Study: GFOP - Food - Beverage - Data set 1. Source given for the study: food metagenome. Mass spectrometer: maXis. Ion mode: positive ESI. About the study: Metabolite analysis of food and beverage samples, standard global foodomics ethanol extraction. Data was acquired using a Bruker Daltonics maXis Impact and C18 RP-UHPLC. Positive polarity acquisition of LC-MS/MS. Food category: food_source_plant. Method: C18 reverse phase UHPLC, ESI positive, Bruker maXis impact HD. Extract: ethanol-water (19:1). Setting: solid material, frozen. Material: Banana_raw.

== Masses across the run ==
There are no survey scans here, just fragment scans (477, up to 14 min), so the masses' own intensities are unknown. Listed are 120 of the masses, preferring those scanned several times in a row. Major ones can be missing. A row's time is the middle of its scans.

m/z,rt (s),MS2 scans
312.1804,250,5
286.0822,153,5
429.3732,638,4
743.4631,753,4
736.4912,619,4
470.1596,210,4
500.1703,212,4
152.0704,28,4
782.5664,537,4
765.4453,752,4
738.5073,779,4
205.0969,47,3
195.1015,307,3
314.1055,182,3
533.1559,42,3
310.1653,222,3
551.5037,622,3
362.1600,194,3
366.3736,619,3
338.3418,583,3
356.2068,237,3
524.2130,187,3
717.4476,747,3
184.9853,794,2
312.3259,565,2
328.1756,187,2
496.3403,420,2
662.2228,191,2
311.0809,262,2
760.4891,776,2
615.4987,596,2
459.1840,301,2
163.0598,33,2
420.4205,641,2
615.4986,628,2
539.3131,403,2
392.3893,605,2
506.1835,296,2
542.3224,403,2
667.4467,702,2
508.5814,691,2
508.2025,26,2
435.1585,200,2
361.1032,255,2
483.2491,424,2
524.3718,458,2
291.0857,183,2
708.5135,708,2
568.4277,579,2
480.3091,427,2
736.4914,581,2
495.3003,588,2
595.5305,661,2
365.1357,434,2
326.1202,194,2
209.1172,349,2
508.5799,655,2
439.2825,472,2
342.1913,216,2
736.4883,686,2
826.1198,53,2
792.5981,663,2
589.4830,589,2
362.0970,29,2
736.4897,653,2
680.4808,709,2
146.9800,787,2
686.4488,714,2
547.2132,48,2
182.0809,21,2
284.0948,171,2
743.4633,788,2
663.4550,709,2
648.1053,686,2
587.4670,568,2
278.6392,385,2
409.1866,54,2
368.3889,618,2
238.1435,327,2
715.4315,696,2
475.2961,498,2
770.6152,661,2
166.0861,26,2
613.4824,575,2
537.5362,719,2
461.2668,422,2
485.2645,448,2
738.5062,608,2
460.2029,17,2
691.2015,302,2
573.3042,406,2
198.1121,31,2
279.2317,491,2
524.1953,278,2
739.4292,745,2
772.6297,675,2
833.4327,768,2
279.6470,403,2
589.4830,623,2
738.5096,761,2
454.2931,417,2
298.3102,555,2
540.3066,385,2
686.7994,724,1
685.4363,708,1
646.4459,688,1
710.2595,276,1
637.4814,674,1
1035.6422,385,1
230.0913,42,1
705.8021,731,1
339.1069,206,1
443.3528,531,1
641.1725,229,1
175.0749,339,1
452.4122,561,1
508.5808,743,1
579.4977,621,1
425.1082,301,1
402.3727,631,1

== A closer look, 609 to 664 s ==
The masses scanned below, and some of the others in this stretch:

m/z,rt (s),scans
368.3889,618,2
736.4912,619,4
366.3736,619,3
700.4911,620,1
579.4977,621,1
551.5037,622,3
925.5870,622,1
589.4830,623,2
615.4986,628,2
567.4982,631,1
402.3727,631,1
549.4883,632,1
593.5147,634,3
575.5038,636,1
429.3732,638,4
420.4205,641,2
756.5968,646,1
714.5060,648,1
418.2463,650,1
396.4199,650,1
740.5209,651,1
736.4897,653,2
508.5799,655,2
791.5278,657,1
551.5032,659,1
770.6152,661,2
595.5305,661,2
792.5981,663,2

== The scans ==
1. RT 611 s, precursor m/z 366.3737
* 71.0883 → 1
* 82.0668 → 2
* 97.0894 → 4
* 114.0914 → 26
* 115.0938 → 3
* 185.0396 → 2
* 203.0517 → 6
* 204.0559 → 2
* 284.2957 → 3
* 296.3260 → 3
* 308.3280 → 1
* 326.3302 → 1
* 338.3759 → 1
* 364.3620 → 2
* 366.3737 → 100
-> Peaks explained: 338.3759 C23H48N+, 284.2957 C18H38NO+, 114.0914 C6H12NO+. Best ion formula, uncertain: C24H48NO+. Estimated probability 0.64.
Chance of each structure: 2-cyclobutyl-N-octadecylacetamide, CCCCCCCCCCCCCCCCCCNC(=O)CC1CCC1 as [M+H]+ (0.18); 1-methyl-1-octadecylpiperidin-1-ium-4-one, CCCCCCCCCCCCCCCCCC[N+]1(C)CCC(=O)CC1 as [M]+ (0.04); something else (0.78)

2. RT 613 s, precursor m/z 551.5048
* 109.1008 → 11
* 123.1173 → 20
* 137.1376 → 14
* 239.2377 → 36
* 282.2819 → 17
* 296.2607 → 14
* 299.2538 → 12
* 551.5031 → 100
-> Best ion formula, uncertain: C35H67O4+. Estimated probability 0.88.

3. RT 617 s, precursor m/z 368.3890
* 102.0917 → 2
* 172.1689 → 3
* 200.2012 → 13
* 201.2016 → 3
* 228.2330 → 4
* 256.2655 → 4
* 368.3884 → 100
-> Likely formula C24H49NO ([M+H]+, ion C24H50NO+). Estimated probability 0.97.
Chance of each structure for C24H49NO [M+H]+: N-dodecyldodecanamide, CCCCCCCCCCCCNC(=O)CCCCCCCCCCC (0.27); N-octylhexadecanamide, CCCCCCCCCCCCCCCC(=O)NCCCCCCCC (0.16); N-decyltetradecanamide, CCCCCCCCCCCCCC(=O)NCCCCCCCCCC (0.10); something else (0.47)

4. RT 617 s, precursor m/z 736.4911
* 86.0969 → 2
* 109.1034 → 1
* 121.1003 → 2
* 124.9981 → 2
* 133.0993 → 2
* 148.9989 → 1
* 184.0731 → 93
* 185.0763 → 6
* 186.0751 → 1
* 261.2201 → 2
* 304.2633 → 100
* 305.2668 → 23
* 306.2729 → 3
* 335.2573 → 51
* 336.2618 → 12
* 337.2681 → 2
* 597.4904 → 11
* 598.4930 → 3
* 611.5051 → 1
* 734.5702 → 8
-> Peaks explained: 304.2633 C20H34NO+, 184.0731 C5H15NO4P+. Best ion formula, uncertain: C41H71NO8P+. Estimated probability 0.65.

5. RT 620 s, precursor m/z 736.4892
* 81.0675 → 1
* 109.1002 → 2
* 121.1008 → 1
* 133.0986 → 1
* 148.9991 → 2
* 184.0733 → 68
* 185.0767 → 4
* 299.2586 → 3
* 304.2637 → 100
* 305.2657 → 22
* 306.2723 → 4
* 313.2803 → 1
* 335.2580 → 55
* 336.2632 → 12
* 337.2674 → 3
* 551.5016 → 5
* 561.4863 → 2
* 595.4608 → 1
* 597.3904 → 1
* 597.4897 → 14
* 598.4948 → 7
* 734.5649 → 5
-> Best ion formula, uncertain: C41H71NO8P+. Estimated probability 0.65.

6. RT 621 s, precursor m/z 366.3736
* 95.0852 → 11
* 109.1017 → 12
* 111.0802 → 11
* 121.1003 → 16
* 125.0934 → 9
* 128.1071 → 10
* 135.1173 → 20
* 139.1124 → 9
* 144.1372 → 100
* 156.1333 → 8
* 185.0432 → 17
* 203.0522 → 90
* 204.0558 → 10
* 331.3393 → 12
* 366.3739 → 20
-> Composition C24H48NO+; not identified further. A better scan would help confirm this.

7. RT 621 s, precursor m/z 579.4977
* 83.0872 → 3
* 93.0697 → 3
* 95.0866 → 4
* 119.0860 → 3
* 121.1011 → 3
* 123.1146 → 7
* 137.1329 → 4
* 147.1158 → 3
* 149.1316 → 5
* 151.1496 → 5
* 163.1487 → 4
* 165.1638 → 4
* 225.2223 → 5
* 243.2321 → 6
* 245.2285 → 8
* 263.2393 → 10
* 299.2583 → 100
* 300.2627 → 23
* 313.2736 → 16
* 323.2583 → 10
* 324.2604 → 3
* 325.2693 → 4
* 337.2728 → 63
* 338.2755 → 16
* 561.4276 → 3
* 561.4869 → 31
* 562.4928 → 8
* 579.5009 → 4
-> Composition C36H67O5+; not identified further. Estimated probability 1.00.

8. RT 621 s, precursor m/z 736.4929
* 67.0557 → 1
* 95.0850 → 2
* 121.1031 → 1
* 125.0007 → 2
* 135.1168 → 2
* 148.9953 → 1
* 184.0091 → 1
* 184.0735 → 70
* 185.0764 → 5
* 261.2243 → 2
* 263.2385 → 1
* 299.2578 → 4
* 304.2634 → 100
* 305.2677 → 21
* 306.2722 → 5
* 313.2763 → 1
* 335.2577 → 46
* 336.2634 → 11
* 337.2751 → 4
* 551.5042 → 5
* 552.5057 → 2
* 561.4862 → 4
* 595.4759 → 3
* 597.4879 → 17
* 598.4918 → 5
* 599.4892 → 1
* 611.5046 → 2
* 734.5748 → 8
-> Fragment formulas: 597.4879 C39H65O4+, 335.2577 C21H35O3+, 304.2634 C20H34NO+, 184.0735 C5H15NO4P+. Best ion formula, uncertain: C41H71NO8P+. Estimated probability 0.65.

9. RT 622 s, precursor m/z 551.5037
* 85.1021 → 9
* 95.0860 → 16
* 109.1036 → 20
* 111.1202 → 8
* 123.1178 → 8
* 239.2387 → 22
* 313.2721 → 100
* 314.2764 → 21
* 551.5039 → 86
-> Peaks explained: 313.2721 C19H37O3+, 95.0860 C7H11+, 85.1021 C6H13+. Composition C35H67O4+; not identified further. Estimated probability 0.99. Class: Glycerolipids.

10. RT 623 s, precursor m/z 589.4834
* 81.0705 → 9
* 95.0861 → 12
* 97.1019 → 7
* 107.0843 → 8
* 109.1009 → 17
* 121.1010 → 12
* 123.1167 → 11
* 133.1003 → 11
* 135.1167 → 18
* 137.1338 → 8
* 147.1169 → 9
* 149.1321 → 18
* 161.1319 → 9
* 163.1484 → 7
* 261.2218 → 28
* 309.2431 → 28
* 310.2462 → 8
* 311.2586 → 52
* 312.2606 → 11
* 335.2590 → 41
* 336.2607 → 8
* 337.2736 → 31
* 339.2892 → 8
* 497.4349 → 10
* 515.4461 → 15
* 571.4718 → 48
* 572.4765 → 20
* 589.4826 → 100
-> Likely formula C37H64O5 ([M+H]+, ion C37H65O5+). Estimated probability 0.98.

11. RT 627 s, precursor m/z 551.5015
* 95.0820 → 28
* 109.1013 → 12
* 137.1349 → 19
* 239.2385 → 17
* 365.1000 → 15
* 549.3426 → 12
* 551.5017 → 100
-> Composition C35H67O4+; not identified further. A better scan would help confirm this.

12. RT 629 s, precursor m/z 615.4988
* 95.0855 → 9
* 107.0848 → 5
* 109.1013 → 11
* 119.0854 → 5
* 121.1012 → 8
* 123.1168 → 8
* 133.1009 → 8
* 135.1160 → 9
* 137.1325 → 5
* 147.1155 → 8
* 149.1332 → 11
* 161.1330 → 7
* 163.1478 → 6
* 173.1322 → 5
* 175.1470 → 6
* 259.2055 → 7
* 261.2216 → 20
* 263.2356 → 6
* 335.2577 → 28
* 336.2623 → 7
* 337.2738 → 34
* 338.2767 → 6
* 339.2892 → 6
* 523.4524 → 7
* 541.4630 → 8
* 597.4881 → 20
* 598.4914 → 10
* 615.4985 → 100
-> Peaks explained: 597.4881 C39H65O4+, 337.2738 C21H37O3+, 335.2577 C21H35O3+, 261.2216 C18H29O+, 149.1332 C11H17+, 109.1013 C8H13+. Composition C39H67O5+; not identified further. Estimated probability 1.00.

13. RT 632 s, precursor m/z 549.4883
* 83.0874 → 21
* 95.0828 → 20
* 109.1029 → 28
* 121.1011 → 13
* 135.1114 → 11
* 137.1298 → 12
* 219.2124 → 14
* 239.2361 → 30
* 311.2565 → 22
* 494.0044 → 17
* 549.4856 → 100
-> Fragments: 311.2565 C19H35O3+, 239.2361 C16H31O+, 121.1011 C9H13+. Best ion formula, uncertain: C35H65O4+.

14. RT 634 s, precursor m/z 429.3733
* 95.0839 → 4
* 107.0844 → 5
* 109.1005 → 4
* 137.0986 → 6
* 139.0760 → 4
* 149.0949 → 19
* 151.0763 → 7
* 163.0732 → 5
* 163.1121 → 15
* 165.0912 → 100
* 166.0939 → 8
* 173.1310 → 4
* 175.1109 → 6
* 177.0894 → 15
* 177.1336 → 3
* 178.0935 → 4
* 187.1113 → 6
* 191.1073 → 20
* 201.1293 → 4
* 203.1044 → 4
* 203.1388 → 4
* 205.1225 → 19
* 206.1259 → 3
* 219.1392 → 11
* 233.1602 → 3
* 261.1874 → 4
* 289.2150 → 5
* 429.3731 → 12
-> Composition C29H49O2+; not identified further. Estimated probability 0.94. Class: Prenol lipids. A better scan would help confirm this.

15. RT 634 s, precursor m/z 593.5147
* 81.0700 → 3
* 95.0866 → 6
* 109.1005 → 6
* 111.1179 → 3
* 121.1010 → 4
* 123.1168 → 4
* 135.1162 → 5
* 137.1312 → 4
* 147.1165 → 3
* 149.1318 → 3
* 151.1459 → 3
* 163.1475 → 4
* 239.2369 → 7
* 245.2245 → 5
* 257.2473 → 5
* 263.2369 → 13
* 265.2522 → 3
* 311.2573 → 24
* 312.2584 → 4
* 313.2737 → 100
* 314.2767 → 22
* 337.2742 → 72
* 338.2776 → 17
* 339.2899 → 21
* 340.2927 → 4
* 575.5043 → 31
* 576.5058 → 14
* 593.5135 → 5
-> Mass differences fit H2O to 575.5043. Fragments: 575.5043 C37H67O4+, 337.2742 C21H37O3+, 313.2737 C19H37O3+, 311.2573 C19H35O3+. Best ion formula, uncertain: C37H69O5+.

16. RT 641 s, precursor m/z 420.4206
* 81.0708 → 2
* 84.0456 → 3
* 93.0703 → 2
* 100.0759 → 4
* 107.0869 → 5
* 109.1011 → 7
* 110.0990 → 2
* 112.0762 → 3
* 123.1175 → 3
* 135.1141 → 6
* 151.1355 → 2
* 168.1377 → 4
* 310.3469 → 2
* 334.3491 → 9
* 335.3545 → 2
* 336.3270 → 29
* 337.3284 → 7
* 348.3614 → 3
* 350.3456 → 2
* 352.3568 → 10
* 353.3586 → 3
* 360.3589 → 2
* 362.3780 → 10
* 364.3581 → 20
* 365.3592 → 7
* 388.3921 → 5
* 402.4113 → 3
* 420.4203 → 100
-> Fragments: 364.3581 C24H46NO+, 352.3568 C23H46NO+, 336.3270 C22H42NO+. Best formula C28H53NO as [M+H]+; not identified further.

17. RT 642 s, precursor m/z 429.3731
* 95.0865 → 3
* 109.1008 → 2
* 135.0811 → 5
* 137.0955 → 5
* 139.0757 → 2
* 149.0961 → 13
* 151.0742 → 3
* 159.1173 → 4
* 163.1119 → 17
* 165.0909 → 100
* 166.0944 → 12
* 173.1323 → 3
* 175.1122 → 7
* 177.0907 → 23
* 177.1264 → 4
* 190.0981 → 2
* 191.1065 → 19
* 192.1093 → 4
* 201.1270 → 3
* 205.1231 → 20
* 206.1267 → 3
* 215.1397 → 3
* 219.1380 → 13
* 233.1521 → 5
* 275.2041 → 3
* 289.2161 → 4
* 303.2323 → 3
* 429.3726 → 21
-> Fragments: 205.1231 C13H17O2+, 191.1065 C12H15O2+, 177.0907 C11H13O2+, 165.0909 C10H13O2+. Composition C29H49O2+; not identified further. Estimated probability 0.99.
Chance of each structure: Cc1c(C)c2c(c(C)c1O)C=CC(C)(CCCC(C)CCCC(C)CCCC(C)C)O2 as [M+H]+ (0.12); Tocopherylquinone, CC1=C(C)C(=O)C(CCC(C)(O)CCCC(C)CCCC(C)CCCC(C)C)=C(C)C1=O as [M+H-H2O]+ (0.09); Cc1c(C)c2c(c(C)c1O)CCC(C)(CCCC(C)CCCC(C)CCCC(C)(C)O)O2 as [M+H-H2O]+ (0.04); 13-hydroxy-alpha-tocopherol, Cc1c(C)c2c(c(C)c1O)CCC(C)(CCCC(C)CCCC(C)CCCC(C)CO)O2 as [M+H-H2O]+ (0.03); something else (0.72)

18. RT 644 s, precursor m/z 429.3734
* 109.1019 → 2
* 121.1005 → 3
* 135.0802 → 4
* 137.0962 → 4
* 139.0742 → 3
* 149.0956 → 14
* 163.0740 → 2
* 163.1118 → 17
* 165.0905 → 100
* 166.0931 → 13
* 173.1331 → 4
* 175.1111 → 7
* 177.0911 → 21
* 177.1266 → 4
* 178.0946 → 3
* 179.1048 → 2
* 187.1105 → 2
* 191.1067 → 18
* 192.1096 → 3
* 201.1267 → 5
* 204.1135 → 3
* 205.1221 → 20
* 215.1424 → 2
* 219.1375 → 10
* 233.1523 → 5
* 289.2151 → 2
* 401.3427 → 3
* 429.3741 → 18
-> Assigned ions: 205.1221 C13H17O2+, 177.0911 C11H13O2+, 165.0905 C10H13O2+. Composition C29H49O2+; not identified further. Estimated probability 0.99. Class: Prenol lipids.
Chance of each structure: Cc1c(C)c2c(c(C)c1O)C=CC(C)(CCCC(C)CCCC(C)CCCC(C)C)O2 as [M+H]+ (0.12); Tocopherylquinone, CC1=C(C)C(=O)C(CCC(C)(O)CCCC(C)CCCC(C)CCCC(C)C)=C(C)C1=O as [M+H-H2O]+ (0.09); Cc1c(C)c2c(c(C)c1O)CCC(C)(CCCC(C)CCCC(C)CCCC(C)(C)O)O2 as [M+H-H2O]+ (0.04); 13-hydroxy-alpha-tocopherol, Cc1c(C)c2c(c(C)c1O)CCC(C)(CCCC(C)CCCC(C)CCCC(C)CO)O2 as [M+H-H2O]+ (0.03); something else (0.72)

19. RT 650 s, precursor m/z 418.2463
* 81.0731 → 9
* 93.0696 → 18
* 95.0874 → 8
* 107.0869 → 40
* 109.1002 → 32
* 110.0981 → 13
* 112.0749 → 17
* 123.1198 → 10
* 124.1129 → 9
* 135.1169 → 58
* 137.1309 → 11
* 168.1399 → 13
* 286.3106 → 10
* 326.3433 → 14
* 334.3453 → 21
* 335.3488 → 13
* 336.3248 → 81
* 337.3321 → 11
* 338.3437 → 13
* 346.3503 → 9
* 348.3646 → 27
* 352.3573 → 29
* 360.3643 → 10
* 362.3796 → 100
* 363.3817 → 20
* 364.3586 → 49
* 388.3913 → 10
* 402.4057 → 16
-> Fragments with one fitting formula: 135.1169 C10H15+, 124.1129 C8H14N+, 109.1002 C8H13+, 93.0696 C7H9+. No confident formula. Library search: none.

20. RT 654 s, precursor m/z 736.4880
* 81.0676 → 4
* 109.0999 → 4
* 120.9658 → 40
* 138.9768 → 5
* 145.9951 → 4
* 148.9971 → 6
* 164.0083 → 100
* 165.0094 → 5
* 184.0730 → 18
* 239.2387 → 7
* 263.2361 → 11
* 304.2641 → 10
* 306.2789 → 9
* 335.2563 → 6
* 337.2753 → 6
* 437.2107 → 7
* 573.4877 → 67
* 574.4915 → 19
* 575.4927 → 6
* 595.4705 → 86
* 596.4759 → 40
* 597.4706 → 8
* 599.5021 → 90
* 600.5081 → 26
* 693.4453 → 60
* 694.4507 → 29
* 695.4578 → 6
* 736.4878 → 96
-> Peaks explained: 693.4453 C37H67NaO8P+, 599.5021 C37H68NaO4+, 164.0083 C2H8NNaO4P+. Composition C39H72NNaO8P+; not identified further. Estimated probability 0.99.

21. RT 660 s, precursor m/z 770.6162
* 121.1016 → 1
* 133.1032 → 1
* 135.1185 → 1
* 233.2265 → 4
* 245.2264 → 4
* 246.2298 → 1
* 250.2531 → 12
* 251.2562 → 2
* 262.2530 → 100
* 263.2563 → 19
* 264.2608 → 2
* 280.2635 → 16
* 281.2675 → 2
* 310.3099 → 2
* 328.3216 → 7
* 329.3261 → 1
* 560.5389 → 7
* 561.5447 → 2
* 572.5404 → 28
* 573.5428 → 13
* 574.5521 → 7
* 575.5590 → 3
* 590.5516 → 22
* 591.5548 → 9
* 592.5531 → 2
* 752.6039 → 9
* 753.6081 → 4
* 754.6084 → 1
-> Fragment formulas: 752.6039 C44H82NO8+, 590.5516 C38H72NO3+, 572.5404 C38H70NO2+, 280.2635 C18H34NO+, 262.2530 C18H32N+, 250.2531 C17H32N+. Lipid HexCer 38:2;O3 (C44H83NO9, [M+H]+); chains and positions are not fixed. Estimated probability 0.99.

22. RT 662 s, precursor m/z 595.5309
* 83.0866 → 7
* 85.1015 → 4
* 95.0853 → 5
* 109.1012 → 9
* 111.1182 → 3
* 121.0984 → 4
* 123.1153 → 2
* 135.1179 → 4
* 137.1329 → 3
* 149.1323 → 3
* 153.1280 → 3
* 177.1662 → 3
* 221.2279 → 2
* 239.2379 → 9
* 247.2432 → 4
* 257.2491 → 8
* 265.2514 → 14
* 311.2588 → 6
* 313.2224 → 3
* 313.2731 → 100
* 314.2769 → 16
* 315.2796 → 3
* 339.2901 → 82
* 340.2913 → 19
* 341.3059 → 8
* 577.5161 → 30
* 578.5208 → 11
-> Fragment formulas: 577.5161 C37H69O4+, 339.2901 C21H39O3+, 313.2731 C19H37O3+, 265.2514 C18H33O+. Best ion formula, uncertain: C37H71O5+.

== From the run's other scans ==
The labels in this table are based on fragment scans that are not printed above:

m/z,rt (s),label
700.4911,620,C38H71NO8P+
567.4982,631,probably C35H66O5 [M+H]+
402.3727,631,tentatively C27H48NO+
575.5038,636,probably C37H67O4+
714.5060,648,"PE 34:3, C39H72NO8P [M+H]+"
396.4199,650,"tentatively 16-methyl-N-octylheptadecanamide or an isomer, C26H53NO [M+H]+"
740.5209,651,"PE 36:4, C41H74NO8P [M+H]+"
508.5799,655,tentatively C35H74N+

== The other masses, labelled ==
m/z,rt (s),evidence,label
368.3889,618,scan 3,probably C24H49NO [M+H]+
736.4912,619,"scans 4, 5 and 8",tentatively C41H71NO8P+
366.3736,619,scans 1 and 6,tentatively C24H48NO+
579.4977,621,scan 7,C36H67O5+
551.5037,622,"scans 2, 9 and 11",tentatively C35H67O4+
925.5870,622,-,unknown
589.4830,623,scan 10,probably C37H64O5 [M+H]+
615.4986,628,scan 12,C39H67O5+
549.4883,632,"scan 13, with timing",probably [M+H-H2O]+ of the molecule that gives 567.4982 (C35H66O5)
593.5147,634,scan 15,tentatively C37H69O5+
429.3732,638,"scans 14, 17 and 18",probably C29H49O2+
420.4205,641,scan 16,probably C28H53NO [M+H]+
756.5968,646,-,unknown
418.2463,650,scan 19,unknown
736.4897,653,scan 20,C39H72NNaO8P+
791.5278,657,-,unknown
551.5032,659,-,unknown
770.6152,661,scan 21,"HexCer 38:2;O3, C44H83NO9 [M+H]+"
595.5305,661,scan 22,tentatively C37H71O5+
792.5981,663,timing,probably [M+Na]+ of the molecule that gives 770.6152 (HexCer 38:2;O3)

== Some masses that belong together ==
- At 631 s, 2 masses probably come from one molecule, C35H66O5: 567.4982 [M+H]+ and 549.4883 [M+H-H2O]+.
- At 661 s, 2 masses probably come from one molecule, HexCer 38:2;O3 (C44H83NO9): 770.6152 [M+H]+ and 792.5981 [M+Na]+.